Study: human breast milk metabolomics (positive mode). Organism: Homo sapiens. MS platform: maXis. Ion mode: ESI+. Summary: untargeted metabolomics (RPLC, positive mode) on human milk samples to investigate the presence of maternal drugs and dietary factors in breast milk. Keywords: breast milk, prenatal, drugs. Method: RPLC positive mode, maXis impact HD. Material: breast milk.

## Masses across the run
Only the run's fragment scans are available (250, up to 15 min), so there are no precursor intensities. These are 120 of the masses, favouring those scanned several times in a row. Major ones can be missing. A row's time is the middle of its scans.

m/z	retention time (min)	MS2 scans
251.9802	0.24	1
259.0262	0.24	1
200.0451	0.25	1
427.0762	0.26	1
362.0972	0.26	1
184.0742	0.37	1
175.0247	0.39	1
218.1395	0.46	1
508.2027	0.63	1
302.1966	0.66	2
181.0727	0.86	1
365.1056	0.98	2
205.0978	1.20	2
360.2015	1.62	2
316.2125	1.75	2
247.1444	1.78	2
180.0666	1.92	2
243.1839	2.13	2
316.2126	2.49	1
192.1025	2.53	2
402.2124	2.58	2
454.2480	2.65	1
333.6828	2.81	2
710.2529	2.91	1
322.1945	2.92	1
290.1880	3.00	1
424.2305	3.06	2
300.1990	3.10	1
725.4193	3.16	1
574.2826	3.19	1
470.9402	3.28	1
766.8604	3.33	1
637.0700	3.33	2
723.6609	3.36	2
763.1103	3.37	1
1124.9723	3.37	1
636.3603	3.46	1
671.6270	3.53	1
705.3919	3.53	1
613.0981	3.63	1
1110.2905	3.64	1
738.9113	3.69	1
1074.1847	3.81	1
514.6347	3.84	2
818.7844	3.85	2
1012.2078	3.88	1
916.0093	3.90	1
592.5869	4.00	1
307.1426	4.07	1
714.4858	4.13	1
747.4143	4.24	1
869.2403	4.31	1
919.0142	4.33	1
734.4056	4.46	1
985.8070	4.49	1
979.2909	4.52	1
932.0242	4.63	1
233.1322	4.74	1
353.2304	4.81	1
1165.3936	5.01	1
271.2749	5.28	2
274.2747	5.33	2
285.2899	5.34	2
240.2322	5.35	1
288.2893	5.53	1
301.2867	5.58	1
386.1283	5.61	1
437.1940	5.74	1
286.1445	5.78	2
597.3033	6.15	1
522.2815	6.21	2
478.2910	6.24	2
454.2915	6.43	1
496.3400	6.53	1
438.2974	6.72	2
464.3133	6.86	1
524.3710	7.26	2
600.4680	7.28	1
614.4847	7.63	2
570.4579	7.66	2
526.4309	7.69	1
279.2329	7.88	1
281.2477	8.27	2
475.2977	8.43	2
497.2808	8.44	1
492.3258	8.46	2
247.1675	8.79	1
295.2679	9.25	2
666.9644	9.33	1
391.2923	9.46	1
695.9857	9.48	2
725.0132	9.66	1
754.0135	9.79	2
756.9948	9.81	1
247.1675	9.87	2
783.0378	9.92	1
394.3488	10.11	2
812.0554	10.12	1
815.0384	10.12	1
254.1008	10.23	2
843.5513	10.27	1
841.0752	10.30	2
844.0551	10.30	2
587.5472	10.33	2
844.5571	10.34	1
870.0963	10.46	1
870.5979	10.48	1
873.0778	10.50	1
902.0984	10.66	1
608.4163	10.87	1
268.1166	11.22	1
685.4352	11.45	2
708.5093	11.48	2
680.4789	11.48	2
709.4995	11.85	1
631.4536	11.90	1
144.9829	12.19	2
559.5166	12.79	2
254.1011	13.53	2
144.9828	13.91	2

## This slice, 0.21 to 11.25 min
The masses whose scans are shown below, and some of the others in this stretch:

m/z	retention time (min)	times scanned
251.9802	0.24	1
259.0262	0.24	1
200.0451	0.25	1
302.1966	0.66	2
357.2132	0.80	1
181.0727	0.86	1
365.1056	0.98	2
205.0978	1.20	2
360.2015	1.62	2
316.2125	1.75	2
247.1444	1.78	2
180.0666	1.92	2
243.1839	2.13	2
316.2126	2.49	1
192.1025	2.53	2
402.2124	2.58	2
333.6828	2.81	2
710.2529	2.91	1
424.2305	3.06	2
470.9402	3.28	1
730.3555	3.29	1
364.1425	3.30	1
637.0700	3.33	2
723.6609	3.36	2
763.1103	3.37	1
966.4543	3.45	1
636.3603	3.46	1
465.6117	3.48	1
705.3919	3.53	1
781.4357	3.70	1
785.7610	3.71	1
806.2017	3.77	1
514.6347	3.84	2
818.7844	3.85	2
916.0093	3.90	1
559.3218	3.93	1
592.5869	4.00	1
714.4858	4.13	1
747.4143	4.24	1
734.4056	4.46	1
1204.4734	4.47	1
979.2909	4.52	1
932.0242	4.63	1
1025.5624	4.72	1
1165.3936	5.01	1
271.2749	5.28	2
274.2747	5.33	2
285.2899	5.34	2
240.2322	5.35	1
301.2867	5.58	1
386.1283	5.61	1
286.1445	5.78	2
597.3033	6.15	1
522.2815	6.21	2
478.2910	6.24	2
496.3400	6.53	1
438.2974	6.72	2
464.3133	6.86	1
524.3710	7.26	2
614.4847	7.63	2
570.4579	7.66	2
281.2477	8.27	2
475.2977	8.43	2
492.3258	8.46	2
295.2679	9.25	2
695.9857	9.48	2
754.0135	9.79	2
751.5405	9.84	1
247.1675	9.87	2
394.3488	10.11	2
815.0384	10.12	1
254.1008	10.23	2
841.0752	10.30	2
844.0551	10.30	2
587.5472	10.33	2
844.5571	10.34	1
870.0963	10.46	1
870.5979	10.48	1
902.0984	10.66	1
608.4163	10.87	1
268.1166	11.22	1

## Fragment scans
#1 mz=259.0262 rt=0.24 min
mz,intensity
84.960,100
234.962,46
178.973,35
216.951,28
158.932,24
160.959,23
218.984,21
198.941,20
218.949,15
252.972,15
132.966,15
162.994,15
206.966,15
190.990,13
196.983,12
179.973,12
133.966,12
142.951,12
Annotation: Likely inorganic or metal-containing ion. (p = 0.80)

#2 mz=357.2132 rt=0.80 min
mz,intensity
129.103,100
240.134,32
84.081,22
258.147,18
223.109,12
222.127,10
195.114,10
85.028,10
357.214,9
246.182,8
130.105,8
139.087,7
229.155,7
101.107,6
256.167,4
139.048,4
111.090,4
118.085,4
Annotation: Ion formula C16H29N4O5+; adduct and structure open. (p = 0.97).
Candidates, with the chance of each:
0.17 Glu-Lys-Val, CC(C)C(NC(=O)C(CCCCN)NC(=O)C(N)CCC(=O)O)C(=O)O as [M+H-H2O]+
0.11 CC(C)C(NC(=O)C(CCCCN)NC(=O)C1CCC(=O)N1)C(=O)O as [M+H]+ (in silico)
0.72 something else
Fragment ions:
m/z 84.081 C5H10N+
m/z 85.028 C4H5O2+
m/z 101.107 C5H13N2+
m/z 129.103 C6H13N2O+
m/z 139.087 C7H11N2O+
m/z 195.114 C10H15N2O2+
m/z 223.109 C11H15N2O3+
m/z 229.155 C11H21N2O3+
m/z 240.134 C11H18N3O3+
m/z 246.182 C11H24N3O3+
m/z 256.167 C12H22N3O3+
m/z 258.147 C11H20N3O4+ (C5H9NO lost)
m/z 357.214 C16H29N4O5+ (precursor)

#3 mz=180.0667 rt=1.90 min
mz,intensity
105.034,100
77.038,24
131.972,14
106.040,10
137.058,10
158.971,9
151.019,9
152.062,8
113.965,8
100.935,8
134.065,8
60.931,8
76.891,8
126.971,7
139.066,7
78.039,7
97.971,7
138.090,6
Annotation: Ion formula C9H10NO3+; adduct and structure open. (p = 0.97).
Fragment ions:
m/z 77.038 C6H5+
m/z 105.034 C7H5O+ (C2H5NO2 lost)

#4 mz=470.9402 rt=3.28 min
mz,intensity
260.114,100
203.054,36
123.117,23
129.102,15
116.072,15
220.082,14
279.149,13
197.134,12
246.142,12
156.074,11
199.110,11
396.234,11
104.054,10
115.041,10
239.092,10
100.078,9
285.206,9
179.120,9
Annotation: Low-mass fragments fit 116.072 C5H10NO2+.

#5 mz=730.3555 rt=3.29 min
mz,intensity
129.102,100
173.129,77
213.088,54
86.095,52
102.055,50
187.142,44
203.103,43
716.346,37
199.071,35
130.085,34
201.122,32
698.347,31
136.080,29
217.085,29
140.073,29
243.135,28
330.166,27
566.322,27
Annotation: Level 4: C39H45F2N7O5 | [M+H]+.
Fragment ions:
m/z 86.095 C5H12N+
m/z 102.055 C4H8NO2+
m/z 129.102 C6H13N2O+
m/z 140.073 C4H11FNO3+
m/z 173.129 C8H17N2O2+
m/z 199.071 C8H11N2O4+
m/z 698.347 C38H45FN7O5+ (CHF lost)
m/z 716.346 C38H44F2N7O5+ (CH2 lost)

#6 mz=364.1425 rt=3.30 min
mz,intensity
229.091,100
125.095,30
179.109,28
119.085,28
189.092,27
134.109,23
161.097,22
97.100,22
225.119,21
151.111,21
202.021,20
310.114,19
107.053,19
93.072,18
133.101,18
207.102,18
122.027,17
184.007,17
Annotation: Tentative formulas, best first: C15H26NO7S+, score 0.22. Low-mass fragments fit 97.100 C7H13+, 93.072 C7H9+.

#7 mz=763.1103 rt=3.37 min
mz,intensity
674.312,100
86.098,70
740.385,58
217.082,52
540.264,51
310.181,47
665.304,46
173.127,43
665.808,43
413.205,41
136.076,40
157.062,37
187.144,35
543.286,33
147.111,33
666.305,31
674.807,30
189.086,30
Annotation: Low-mass fragments fit 86.098 C5H12N+. Often a marker: 86.098 (leucine or isoleucine immonium); isomers are possible.

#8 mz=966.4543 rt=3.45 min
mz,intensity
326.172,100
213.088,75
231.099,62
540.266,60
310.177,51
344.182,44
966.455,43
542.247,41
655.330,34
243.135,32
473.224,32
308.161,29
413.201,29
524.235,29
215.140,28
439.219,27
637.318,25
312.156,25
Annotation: Unassigned.

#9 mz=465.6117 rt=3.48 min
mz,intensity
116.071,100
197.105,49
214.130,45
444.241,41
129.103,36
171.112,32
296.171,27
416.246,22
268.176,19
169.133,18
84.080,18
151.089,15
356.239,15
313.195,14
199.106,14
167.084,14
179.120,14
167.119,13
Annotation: Low-mass fragments fit 116.071 C5H10NO2+, 84.080 C5H10N+. Often a marker: 84.080 (lysine or pipecolate immonium); isomers are possible.

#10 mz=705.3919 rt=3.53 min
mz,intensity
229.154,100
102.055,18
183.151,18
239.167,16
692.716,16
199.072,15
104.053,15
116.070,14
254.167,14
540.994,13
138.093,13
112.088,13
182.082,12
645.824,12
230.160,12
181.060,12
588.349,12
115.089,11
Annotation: Low-mass fragments fit 116.070 C5H10NO2+, 115.089 C5H11N2O+, 102.055 C4H8NO2+.

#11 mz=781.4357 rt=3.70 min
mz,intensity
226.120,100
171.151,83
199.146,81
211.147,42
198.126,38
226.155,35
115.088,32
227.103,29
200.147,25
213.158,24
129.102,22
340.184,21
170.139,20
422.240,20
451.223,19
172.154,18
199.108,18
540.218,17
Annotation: Low-mass fragments fit 171.151 C9H19N2O+, 115.088 C5H11N2O+.

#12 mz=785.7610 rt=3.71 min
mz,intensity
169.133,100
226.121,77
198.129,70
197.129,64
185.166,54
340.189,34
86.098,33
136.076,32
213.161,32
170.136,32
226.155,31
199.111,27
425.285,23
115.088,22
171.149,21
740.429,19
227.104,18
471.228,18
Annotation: Low-mass fragments fit 115.088 C5H11N2O+, 86.098 C5H12N+. Often a marker: 86.098 (leucine or isoleucine immonium); isomers are possible.

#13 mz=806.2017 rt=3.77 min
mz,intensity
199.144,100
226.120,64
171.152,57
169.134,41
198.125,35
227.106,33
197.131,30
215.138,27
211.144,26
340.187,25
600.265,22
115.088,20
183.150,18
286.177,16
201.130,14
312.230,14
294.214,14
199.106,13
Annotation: Low-mass fragments fit 115.088 C5H11N2O+.

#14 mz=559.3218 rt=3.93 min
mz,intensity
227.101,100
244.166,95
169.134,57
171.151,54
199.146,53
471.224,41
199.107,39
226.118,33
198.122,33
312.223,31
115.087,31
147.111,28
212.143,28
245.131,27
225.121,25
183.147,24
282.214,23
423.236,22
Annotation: Low-mass fragments fit 171.151 C9H19N2O+, 115.087 C5H11N2O+.

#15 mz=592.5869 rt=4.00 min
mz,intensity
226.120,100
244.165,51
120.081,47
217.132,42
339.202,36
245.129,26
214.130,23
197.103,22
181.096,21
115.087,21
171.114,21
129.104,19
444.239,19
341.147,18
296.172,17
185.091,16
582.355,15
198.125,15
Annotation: Low-mass fragments fit 129.104 C6H13N2O+, 120.081 C8H10N+, 115.087 C5H11N2O+. Often a marker: 120.081 (phenylalanine immonium); isomers are possible.

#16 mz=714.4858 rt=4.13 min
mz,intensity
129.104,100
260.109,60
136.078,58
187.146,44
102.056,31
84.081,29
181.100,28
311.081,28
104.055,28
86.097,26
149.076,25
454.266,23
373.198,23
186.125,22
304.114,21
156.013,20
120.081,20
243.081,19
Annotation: Low-mass fragments fit 102.056 C4H8NO2+, 86.097 C5H12N+, 84.081 C5H10N+. Often a marker: 86.097 (leucine or isoleucine immonium), 84.081 (lysine or pipecolate immonium); isomers are possible.

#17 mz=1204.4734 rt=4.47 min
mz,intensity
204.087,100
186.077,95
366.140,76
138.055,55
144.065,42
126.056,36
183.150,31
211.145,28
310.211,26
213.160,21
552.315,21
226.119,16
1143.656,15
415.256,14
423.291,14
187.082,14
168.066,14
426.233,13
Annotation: Unknown.

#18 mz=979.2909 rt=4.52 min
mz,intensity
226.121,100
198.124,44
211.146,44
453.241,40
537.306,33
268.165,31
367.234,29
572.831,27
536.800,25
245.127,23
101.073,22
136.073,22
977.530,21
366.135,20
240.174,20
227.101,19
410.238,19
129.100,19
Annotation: Low-mass fragments fit 101.073 C4H9N2O+.

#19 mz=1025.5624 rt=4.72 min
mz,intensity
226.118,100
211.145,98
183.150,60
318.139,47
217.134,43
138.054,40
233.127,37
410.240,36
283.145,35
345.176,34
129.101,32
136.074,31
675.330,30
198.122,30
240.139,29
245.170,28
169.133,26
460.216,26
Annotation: Unassigned.

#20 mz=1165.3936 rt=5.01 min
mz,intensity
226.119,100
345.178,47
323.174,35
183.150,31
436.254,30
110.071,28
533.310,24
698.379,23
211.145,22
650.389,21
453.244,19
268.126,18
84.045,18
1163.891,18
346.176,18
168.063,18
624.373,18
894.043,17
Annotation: Low-mass fragments fit 84.045 C4H6NO+. Often a marker: 84.045 (glutamate or glutamine fragment); isomers are possible.

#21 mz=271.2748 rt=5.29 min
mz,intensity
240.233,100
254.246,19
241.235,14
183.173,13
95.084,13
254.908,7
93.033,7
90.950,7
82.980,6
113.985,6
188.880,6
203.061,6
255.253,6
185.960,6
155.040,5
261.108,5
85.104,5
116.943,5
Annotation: Likely formula C16H34N2O ([M+H]+, ion C16H35N2O+). (p = 0.89).
Fragment ions:
m/z 95.084 C7H11+
m/z 183.173 C12H23O+ (C4H12N2 lost)
m/z 240.233 C15H30NO+ (CH5N lost)
m/z 254.246 C16H32NO+ (NH3 lost)

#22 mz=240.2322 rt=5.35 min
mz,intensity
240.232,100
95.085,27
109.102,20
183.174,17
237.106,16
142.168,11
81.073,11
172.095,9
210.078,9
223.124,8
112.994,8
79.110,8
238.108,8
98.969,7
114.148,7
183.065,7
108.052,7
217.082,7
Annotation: Ion formula probably C15H30NO+.

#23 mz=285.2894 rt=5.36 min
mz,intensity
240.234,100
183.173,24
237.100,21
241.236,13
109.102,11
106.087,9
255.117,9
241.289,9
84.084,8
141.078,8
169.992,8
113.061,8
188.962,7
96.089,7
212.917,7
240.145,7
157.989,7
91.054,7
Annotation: Ion formula probably C17H37N2O+. (p = 0.80).
Candidates for C17H36N2O [M+H]+, with the chance of each:
0.07 N-[2-(dimethylamino)ethyl]tridecanamide, CCCCCCCCCCCCC(=O)NCCN(C)C
0.05 N-[3-(Dimethylamino)propyl]dodecanamide, CCCCCCCCCCCC(=O)NCCCN(C)C
0.88 something else
Fragment ions:
m/z 91.054 C7H7+
m/z 109.102 C8H13+
m/z 183.173 C12H23O+
m/z 240.234 C15H30NO+ (C2H7N lost)

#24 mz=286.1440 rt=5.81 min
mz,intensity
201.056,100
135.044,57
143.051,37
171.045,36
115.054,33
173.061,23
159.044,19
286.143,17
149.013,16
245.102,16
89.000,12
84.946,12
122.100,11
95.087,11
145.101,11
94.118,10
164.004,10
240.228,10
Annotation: Ion formula C17H20NO3+; adduct and structure open. (p = 1.00). Class: Benzodioxoles.
Fragment ions:
m/z 95.087 C7H11+
m/z 115.054 C9H7+
m/z 135.044 C8H7O2+
m/z 143.051 C10H7O+
m/z 145.101 C11H13+
m/z 159.044 C10H7O2+
m/z 171.045 C11H7O2+
m/z 173.061 C11H9O2+
m/z 201.056 C12H9O3+ (C5H11N lost)
m/z 286.143 C17H20NO3+ (precursor)

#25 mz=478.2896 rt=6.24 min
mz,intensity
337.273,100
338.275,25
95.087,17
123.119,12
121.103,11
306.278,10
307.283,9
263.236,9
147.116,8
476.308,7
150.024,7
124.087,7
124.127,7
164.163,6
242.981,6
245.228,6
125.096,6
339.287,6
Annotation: A weak lead: LPE 18:2, C23H44NO7P, [M+H]+. (p = 0.52).
Fragment ions:
m/z 95.087 C7H11+
m/z 121.103 C9H13+
m/z 125.096 C8H13O+
m/z 147.116 C11H15+
m/z 245.228 C18H29+
m/z 263.236 C18H31O+
m/z 306.278 C20H36NO+
m/z 337.273 C21H37O3+
m/z 339.287 C21H39O3+

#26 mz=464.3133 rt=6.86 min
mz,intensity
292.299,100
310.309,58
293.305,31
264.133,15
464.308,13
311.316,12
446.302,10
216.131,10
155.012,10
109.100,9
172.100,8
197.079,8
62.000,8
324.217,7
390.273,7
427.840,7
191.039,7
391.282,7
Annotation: Ion formula C23H47NO6P+; adduct and structure open. (p = 0.95). Class: Glycerophospholipids.
Fragment ions:
m/z 109.100 C8H13+
m/z 292.299 C20H38N+
m/z 310.309 C20H40NO+
m/z 446.302 C23H45NO5P+ (H2O lost)

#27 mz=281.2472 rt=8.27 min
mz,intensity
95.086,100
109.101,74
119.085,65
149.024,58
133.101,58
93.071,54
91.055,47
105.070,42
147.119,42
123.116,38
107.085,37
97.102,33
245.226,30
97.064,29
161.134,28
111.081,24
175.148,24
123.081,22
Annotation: Ion formula C18H33O2+; adduct and structure open. (p = 1.00). Class: Fatty Acyls.
Fragment ions:
m/z 91.055 C7H7+
m/z 93.071 C7H9+
m/z 95.086 C7H11+
m/z 97.064 C6H9O+
m/z 97.102 C7H13+
m/z 105.070 C8H9+
m/z 107.085 C8H11+
m/z 109.101 C8H13+
m/z 111.081 C7H11O+
m/z 119.085 C9H11+
m/z 123.081 C8H11O+
m/z 123.116 C9H15+
m/z 133.101 C10H13+
m/z 147.119 C11H15+
m/z 245.226 C18H29+ (2 H2O lost)

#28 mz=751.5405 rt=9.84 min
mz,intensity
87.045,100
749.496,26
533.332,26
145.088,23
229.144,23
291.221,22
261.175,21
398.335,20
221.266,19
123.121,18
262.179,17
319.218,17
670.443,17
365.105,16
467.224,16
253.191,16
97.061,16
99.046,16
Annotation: Low-mass fragments fit 87.045 C4H7O2+.

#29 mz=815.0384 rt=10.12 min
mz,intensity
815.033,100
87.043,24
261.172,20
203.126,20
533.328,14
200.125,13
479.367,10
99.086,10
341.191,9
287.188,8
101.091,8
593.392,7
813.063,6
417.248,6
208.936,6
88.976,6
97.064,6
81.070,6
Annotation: Low-mass fragments fit 87.043 C4H7O2+, 81.070 C6H9+.

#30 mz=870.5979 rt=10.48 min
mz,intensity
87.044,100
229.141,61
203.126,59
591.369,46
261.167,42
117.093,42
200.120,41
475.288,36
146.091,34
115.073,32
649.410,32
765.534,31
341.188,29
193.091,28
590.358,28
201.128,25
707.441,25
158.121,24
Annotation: Low-mass fragments fit 146.091 C5H12N3O2+, 87.044 C4H7O2+.

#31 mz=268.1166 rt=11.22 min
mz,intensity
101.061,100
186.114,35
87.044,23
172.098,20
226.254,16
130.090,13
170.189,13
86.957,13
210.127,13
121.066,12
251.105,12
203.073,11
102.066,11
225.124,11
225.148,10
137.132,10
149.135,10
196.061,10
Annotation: Tentative formulas, best first: C13H18NO5+, score 0.21. Low-mass fragments fit 87.044 C4H7O2+.

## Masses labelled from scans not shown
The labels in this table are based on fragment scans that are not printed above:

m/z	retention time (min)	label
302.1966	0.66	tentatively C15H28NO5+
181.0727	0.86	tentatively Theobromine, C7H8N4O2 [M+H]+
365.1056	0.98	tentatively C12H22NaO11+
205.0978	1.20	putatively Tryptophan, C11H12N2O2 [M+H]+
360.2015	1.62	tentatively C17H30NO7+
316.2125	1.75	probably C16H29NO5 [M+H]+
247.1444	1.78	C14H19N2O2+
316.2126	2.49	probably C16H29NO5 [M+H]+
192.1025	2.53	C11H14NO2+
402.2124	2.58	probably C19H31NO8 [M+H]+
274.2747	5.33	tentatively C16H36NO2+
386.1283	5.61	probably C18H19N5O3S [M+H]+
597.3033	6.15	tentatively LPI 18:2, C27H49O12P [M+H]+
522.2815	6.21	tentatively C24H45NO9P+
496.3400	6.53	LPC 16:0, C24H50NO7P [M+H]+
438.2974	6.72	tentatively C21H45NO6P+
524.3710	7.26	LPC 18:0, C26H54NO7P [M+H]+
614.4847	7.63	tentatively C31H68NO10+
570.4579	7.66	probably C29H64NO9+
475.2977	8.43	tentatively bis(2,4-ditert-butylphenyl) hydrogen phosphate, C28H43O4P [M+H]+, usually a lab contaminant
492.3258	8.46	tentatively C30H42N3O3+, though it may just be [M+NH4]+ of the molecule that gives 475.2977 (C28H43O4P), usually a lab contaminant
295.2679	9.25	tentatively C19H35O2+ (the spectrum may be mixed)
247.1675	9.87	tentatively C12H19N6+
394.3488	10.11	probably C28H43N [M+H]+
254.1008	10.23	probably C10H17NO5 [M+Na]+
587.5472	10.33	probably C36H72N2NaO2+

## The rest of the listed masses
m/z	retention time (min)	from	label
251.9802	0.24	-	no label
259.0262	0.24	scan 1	probably an inorganic or metal-containing ion
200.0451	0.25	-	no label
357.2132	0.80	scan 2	C16H29N4O5+
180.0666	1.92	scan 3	C9H10NO3+
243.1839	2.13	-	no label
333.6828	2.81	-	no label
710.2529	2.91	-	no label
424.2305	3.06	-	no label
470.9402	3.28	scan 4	no label
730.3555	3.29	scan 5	probably C39H45F2N7O5 [M+H]+
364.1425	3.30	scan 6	no label
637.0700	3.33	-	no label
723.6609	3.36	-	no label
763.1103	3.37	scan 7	no label
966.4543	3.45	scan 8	no label
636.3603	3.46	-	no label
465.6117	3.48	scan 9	no label
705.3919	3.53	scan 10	no label
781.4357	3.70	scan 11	no label
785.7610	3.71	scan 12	no label
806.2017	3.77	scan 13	no label
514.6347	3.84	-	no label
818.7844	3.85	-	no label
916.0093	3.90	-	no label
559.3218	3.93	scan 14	no label
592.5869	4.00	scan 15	no label
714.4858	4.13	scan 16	no label
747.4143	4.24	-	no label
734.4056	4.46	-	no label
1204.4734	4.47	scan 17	no label
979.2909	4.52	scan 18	no label
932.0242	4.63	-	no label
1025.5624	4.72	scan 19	no label
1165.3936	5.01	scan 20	no label
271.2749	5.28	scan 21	probably C16H34N2O [M+H]+
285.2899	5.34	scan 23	tentatively C17H37N2O+
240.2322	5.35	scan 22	tentatively C15H30NO+
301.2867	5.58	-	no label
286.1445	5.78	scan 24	C17H20NO3+
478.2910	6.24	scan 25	tentatively LPE 18:2, C23H44NO7P [M+H]+
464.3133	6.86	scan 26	C23H47NO6P+
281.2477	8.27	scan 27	C18H33O2+
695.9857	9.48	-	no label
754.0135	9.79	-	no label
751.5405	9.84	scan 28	no label
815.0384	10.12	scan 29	no label
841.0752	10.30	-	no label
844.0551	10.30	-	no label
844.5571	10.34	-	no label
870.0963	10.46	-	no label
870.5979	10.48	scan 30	no label
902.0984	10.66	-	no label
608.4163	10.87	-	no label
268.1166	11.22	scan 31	no label